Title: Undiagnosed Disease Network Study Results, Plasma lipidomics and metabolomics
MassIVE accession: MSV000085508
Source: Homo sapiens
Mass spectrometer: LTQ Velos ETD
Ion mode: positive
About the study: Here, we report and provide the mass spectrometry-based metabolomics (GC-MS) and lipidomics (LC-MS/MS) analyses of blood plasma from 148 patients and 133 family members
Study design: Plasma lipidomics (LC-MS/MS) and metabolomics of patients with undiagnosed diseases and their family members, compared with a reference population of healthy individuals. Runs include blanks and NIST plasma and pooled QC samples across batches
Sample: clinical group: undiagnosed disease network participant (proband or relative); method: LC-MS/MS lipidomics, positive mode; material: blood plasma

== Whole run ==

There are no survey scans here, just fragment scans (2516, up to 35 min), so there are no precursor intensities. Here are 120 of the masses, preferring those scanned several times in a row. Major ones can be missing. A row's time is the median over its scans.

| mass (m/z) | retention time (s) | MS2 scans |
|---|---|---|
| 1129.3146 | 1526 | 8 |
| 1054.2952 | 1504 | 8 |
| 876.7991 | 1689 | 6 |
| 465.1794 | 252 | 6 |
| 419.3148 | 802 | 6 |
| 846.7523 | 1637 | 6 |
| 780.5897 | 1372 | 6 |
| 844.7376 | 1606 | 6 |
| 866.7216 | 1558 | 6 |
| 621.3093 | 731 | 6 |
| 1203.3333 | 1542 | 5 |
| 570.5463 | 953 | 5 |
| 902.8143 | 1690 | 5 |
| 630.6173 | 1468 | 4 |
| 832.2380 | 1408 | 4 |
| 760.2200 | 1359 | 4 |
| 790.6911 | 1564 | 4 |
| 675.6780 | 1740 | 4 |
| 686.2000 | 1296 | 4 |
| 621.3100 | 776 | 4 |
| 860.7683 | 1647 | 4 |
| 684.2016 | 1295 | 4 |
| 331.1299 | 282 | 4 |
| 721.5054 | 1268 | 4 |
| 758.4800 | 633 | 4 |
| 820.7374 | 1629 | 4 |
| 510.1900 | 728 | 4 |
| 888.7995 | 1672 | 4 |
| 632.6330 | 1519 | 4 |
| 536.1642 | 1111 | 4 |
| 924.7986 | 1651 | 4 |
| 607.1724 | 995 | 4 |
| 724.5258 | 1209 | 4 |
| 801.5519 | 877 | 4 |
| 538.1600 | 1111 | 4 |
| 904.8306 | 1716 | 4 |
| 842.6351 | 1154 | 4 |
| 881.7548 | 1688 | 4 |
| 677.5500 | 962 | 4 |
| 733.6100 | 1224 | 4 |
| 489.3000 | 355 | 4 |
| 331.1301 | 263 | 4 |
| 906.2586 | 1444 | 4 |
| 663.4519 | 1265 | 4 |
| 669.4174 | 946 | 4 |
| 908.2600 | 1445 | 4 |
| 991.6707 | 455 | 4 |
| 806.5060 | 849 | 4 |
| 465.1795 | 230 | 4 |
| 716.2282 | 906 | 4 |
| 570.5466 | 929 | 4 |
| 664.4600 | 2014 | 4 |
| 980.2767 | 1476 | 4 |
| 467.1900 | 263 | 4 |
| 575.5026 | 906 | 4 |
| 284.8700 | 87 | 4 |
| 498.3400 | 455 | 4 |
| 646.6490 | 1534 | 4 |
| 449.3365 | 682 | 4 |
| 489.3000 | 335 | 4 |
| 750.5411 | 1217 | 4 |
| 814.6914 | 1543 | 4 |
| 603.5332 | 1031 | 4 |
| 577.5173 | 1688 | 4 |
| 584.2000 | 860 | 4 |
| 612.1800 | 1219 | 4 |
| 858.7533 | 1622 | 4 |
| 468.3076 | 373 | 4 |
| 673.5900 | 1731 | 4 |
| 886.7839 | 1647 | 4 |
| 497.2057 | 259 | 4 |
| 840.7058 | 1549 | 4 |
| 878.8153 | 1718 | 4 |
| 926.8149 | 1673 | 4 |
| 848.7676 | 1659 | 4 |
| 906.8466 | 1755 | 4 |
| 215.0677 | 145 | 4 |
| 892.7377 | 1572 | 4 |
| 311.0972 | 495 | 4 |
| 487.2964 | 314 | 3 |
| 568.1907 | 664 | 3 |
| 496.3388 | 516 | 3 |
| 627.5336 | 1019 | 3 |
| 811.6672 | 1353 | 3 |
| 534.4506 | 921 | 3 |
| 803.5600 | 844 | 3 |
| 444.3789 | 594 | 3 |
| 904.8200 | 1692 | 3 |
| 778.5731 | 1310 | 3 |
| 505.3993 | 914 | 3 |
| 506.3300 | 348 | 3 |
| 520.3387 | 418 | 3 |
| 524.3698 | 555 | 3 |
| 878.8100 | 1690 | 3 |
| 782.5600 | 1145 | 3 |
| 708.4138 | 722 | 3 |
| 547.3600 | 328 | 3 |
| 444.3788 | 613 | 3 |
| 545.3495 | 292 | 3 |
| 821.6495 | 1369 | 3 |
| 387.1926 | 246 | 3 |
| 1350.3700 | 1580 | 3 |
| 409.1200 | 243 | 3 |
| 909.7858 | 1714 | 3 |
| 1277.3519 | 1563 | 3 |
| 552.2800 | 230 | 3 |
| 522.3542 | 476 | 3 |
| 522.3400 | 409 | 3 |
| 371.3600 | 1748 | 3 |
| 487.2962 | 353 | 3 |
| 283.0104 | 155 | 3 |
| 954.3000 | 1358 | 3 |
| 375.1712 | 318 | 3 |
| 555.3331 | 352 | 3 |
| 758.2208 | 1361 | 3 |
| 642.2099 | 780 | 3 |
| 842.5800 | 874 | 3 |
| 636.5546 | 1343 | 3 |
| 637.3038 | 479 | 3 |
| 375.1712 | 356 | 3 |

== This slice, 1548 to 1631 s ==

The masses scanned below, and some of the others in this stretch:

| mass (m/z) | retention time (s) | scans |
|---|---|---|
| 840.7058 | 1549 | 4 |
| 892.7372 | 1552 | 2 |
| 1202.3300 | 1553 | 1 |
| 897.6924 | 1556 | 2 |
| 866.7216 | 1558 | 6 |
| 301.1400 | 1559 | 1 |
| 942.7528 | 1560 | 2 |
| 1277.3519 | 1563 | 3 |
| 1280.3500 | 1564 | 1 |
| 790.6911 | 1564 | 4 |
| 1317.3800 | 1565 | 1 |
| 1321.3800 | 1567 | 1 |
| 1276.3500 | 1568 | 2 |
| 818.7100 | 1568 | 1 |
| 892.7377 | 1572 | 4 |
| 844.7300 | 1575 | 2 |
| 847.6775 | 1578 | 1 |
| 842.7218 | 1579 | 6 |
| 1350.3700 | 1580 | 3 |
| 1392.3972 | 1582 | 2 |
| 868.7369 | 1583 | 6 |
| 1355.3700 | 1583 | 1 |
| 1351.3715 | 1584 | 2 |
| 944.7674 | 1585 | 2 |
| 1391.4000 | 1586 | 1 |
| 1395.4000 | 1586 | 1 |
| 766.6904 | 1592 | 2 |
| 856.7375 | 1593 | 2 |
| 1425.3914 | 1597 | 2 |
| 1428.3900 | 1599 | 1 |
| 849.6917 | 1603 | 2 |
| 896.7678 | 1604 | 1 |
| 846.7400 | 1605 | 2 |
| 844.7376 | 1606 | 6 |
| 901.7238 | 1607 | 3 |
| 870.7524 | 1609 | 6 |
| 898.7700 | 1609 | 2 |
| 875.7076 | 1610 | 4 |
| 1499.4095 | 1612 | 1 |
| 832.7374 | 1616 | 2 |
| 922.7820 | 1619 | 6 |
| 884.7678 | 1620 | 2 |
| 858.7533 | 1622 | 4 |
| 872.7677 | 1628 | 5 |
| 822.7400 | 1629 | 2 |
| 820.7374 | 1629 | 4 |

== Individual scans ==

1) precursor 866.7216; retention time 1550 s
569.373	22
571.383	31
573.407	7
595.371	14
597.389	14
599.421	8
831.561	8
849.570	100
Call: Ion formula probably C55H96NO6+. This scan alone may not settle the call. Some main peaks are unassigned, so the spectrum may be mixed.

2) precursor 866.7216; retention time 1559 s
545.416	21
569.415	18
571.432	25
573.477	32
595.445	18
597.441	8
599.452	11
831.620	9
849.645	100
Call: Ion formula probably C55H96NO6+. Some main peaks are unassigned, so the spectrum may be mixed.

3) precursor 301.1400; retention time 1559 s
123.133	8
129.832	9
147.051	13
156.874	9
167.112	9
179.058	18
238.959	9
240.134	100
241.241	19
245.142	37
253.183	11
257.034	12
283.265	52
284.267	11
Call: Ion formula probably C16H22NaO4+. This scan alone may not settle the call.

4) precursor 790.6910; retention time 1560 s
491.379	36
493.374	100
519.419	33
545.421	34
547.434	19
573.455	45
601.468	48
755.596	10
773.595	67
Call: Ion formula probably C49H92NO6+. Some main peaks are unassigned, so the spectrum may be mixed.

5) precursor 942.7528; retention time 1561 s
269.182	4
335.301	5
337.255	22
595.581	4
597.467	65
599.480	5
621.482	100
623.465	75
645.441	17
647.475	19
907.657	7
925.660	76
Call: Ion formula probably C61H100NO6+.

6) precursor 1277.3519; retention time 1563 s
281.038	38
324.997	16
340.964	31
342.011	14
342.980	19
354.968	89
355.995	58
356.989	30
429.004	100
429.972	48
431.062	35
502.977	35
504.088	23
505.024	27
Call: Likely siloxane background ion. This scan alone may not settle the call.

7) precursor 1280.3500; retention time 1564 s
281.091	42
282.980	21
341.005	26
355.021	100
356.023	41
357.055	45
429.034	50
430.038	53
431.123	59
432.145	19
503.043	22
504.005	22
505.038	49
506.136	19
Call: Likely siloxane background ion. This scan alone may not settle the call.

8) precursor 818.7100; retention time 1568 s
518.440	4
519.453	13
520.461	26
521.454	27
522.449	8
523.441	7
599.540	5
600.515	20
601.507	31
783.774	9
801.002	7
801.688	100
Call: Ion formula probably C51H94NO6+. The selected precursor is its M+2 isotope peak.

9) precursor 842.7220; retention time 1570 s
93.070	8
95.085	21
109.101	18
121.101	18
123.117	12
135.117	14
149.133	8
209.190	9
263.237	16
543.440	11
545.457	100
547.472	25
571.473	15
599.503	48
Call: [M+NH4]+ of TG 50:5, C53H92O6 (rule-based lipid annotation).
Peaks: 599.503 C39H67O4+ | 571.473 C37H63O4+ | 547.472 C35H63O4+ | 545.457 C35H61O4+ | 543.440 C35H59O4+ | 263.237 C18H31O+ | 209.190 C14H25O+ | 149.133 C11H17+ | 135.117 C10H15+ | 123.117 C9H15+ | 121.101 C9H13+ | 109.101 C8H13+ | 95.085 C7H11+ | 93.070 C7H9+

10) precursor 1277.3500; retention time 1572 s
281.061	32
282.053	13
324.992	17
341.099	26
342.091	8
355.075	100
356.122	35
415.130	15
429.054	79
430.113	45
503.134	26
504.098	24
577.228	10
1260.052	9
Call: Likely siloxane background ion. This scan alone may not settle the call.

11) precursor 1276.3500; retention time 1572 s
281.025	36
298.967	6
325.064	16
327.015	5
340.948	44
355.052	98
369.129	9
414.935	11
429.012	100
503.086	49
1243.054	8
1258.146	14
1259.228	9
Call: Likely siloxane background ion. This scan alone may not settle the call.

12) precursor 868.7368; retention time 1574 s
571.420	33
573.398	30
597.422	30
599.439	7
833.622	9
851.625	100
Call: The ion is C55H98NO6+. This scan alone may not settle the call. Some main peaks are unassigned, so the spectrum may be mixed.

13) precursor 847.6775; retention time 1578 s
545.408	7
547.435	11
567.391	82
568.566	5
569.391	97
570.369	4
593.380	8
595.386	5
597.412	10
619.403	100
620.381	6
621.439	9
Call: Appears at about the same time as scan 9, and the two masses fit one molecule, C53H92O6, as [M+NH4]+ there and [M+Na]+ here. So this ion is probably C53H92NaO6+.

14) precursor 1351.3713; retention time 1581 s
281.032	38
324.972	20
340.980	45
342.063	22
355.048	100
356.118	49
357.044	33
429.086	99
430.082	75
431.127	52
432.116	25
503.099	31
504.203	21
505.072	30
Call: Likely siloxane background ion. This scan alone may not settle the call.

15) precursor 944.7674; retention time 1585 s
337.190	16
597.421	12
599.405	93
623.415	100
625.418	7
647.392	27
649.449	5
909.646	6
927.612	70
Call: Ion formula probably C61H102NO6+. Some main peaks are unassigned, so the spectrum may be mixed.

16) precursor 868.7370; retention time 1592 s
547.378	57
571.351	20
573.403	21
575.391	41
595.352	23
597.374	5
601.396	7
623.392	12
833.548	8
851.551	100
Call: Ion formula probably C55H98NO6+. Some main peaks are unassigned, so the spectrum may be mixed.

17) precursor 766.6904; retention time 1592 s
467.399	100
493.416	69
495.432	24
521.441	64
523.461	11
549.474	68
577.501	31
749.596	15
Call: The ion is C47H92NO6+.

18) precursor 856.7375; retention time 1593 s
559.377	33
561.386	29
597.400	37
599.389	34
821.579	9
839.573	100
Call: The ion is C54H98NO6+. This scan alone may not settle the call. Some main peaks are unassigned, so the spectrum may be mixed.

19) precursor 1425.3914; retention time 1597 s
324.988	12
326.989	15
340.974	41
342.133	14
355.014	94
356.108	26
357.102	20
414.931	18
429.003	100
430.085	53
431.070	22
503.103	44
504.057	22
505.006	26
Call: Likely siloxane background ion. This scan alone may not settle the call.

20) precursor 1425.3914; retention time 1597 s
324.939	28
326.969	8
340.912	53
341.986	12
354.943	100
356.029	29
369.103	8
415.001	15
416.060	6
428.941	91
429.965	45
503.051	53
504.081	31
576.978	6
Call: Likely siloxane background ion. This scan alone may not settle the call.

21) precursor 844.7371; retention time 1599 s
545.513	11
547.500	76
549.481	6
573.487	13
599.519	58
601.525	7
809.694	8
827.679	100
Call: Ion formula probably C53H98NO6+.

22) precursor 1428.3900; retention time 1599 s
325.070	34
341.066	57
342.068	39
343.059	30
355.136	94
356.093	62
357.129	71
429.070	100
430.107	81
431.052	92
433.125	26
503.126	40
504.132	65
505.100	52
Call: Likely siloxane background ion. This scan alone may not settle the call.

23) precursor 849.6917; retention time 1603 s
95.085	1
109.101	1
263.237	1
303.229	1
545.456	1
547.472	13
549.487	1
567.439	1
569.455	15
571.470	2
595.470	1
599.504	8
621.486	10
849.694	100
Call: Ion formula probably C53H94NaO6+.
Peaks: 849.694 precursor | 621.486 C39H66NaO4+ | 599.504 C39H67O4+ | 595.470 C37H64NaO4+ | 547.472 C35H63O4+ | 545.456 C35H61O4+ | 303.229 C18H32NaO2+ | 263.237 C18H31O+ | 109.101 C8H13+ | 95.085 C7H11+

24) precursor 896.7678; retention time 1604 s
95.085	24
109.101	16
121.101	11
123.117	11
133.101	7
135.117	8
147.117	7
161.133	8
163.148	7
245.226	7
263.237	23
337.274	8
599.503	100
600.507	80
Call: Lipid: TG 54:6 (C57H98O6, [M+NH4]+).
Peaks: 599.503 C39H67O4+ | 337.274 C21H37O3+ | 263.237 C18H31O+ | 245.226 C18H29+ | 163.148 C12H19+ | 161.133 C12H17+ | 147.117 C11H15+ | 135.117 C10H15+ | 133.101 C10H13+ | 123.117 C9H15+ | 121.101 C9H13+ | 109.101 C8H13+ | 95.085 C7H11+

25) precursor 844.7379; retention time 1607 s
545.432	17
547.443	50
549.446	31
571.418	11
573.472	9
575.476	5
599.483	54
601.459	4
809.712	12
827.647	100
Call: Ion formula probably C53H98NO6+. Some main peaks are unassigned, so the spectrum may be mixed.

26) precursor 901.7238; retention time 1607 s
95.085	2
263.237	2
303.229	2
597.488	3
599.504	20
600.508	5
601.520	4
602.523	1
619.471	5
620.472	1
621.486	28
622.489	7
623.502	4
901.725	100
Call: Elutes with scan 24, and together they fit one molecule, C57H98O6, as [M+NH4]+ there and [M+Na]+ here. So this ion is probably C57H98NaO6+.
Peaks: 901.725 precursor | 601.520 C39H69O4+ | 599.504 C39H67O4+ | 597.488 C39H65O4+ | 303.229 C18H32NaO2+ | 263.237 C18H31O+ | 95.085 C7H11+

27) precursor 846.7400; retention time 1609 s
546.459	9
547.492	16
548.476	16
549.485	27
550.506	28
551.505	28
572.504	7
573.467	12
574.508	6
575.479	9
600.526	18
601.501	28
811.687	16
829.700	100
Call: Ion formula probably C53H98NO6+. The selected precursor is its M+2 isotope peak.

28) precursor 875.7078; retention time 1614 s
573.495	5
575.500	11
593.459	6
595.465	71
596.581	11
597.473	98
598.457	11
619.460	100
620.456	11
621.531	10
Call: The ion is C55H96NaO6+. This scan alone may not settle the call.

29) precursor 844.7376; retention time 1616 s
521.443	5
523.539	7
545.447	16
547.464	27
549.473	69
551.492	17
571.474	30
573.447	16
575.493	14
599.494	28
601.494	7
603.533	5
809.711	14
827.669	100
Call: The ion is C53H98NO6+.

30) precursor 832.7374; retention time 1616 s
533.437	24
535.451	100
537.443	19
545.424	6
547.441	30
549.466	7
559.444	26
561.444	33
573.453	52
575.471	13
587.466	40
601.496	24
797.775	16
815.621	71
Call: Ion formula probably C52H98NO6+. Some main peaks are unassigned, so the spectrum may be mixed.

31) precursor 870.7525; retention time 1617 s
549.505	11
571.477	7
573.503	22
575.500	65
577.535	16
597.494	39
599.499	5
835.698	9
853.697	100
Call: The ion is C55H100NO6+.

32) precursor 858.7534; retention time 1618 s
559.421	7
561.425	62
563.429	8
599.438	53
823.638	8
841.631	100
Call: The ion is C54H100NO6+. This scan alone may not settle the call. Some main peaks are unassigned, so the spectrum may be mixed.

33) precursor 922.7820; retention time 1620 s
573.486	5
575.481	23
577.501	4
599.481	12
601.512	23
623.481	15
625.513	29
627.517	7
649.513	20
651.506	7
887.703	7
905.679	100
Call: Ion formula probably C59H104NO6+. Some main peaks are unassigned, so the spectrum may be mixed.

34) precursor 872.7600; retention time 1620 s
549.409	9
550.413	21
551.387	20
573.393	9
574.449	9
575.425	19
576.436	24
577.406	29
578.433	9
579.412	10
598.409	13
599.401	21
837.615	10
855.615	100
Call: Ion formula probably C55H100NO6+. The selected precursor is its M+2 isotope peak.

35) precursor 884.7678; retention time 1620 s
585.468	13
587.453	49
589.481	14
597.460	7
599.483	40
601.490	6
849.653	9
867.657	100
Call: Ion formula probably C56H102NO6+. Some main peaks are unassigned, so the spectrum may be mixed.

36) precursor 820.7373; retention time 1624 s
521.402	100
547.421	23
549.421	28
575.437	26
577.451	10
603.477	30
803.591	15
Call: The ion is C51H98NO6+. This scan alone may not settle the call. Some main peaks are unassigned, so the spectrum may be mixed.

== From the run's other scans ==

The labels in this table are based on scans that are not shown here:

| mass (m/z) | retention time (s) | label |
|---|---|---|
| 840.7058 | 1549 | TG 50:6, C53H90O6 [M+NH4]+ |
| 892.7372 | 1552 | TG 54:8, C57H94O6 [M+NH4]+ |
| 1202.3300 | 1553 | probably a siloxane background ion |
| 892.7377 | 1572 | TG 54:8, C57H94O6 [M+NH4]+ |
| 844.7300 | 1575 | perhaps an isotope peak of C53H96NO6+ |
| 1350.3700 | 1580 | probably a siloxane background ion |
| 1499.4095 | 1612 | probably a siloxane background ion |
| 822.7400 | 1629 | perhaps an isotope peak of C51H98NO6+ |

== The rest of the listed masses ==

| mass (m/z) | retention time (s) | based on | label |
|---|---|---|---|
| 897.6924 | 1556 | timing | probably [M+Na]+ of the molecule that gives 892.7372 (TG 54:8) |
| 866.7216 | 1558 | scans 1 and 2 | tentatively C55H96NO6+ (the spectrum may be mixed) |
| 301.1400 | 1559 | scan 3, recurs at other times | tentatively C16H22NaO4+ (perhaps background, or a peak's tail) |
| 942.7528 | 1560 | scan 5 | tentatively C61H100NO6+ |
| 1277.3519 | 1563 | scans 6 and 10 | probably a siloxane background ion |
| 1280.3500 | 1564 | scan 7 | probably a siloxane background ion |
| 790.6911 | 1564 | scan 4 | tentatively C49H92NO6+ (the spectrum may be mixed) |
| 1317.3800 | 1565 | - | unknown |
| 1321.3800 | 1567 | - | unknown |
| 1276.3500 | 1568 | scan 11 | probably a siloxane background ion |
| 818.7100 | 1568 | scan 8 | perhaps an isotope peak of C51H94NO6+ |
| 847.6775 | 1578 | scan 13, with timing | probably [M+Na]+ of the molecule that gives 842.7218 (TG 50:5) |
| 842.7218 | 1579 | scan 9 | TG 50:5, C53H92O6 [M+NH4]+ |
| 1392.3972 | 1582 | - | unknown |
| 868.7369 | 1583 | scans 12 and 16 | probably C55H98NO6+ (the spectrum may be mixed) |
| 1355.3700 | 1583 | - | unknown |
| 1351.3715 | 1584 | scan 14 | probably a siloxane background ion |
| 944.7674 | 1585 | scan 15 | tentatively C61H102NO6+ (the spectrum may be mixed) |
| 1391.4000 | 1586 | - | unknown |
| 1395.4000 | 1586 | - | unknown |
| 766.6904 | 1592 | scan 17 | probably C47H92NO6+ |
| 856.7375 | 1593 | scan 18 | probably C54H98NO6+ (the spectrum may be mixed) |
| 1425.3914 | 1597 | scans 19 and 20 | probably a siloxane background ion |
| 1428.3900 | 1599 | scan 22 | probably a siloxane background ion |
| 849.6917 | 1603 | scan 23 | tentatively C53H94NaO6+ |
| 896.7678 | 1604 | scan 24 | TG 54:6, C57H98O6 [M+NH4]+ |
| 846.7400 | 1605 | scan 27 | perhaps an isotope peak of C53H98NO6+ |
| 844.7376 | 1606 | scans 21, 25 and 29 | tentatively C53H98NO6+ |
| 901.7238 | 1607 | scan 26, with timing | probably [M+Na]+ of the molecule that gives 896.7678 (TG 54:6) |
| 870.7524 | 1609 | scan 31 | probably C55H100NO6+ |
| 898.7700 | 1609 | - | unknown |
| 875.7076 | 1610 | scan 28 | probably C55H96NaO6+ |
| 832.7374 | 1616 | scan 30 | tentatively C52H98NO6+ (the spectrum may be mixed) |
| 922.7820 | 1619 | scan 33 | tentatively C59H104NO6+ (the spectrum may be mixed) |
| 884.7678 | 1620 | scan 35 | tentatively C56H102NO6+ (the spectrum may be mixed) |
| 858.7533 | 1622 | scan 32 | probably C54H100NO6+ (the spectrum may be mixed) |
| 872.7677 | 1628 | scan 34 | perhaps an isotope peak of C55H100NO6+ |
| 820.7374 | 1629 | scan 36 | probably C51H98NO6+ (the spectrum may be mixed) |

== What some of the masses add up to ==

- At 1552 s, 2 masses probably come from one molecule, TG 54:8 (C57H94O6): 892.7372 [M+NH4]+ and 897.6924 [M+Na]+.
- At 1579 s, 2 masses probably come from one molecule, TG 50:5 (C53H92O6): 842.7218 [M+NH4]+ and 847.6775 [M+Na]+.
- At 1604 s, 2 masses probably come from one molecule, TG 54:6 (C57H98O6): 896.7678 [M+NH4]+ and 901.7238 [M+Na]+.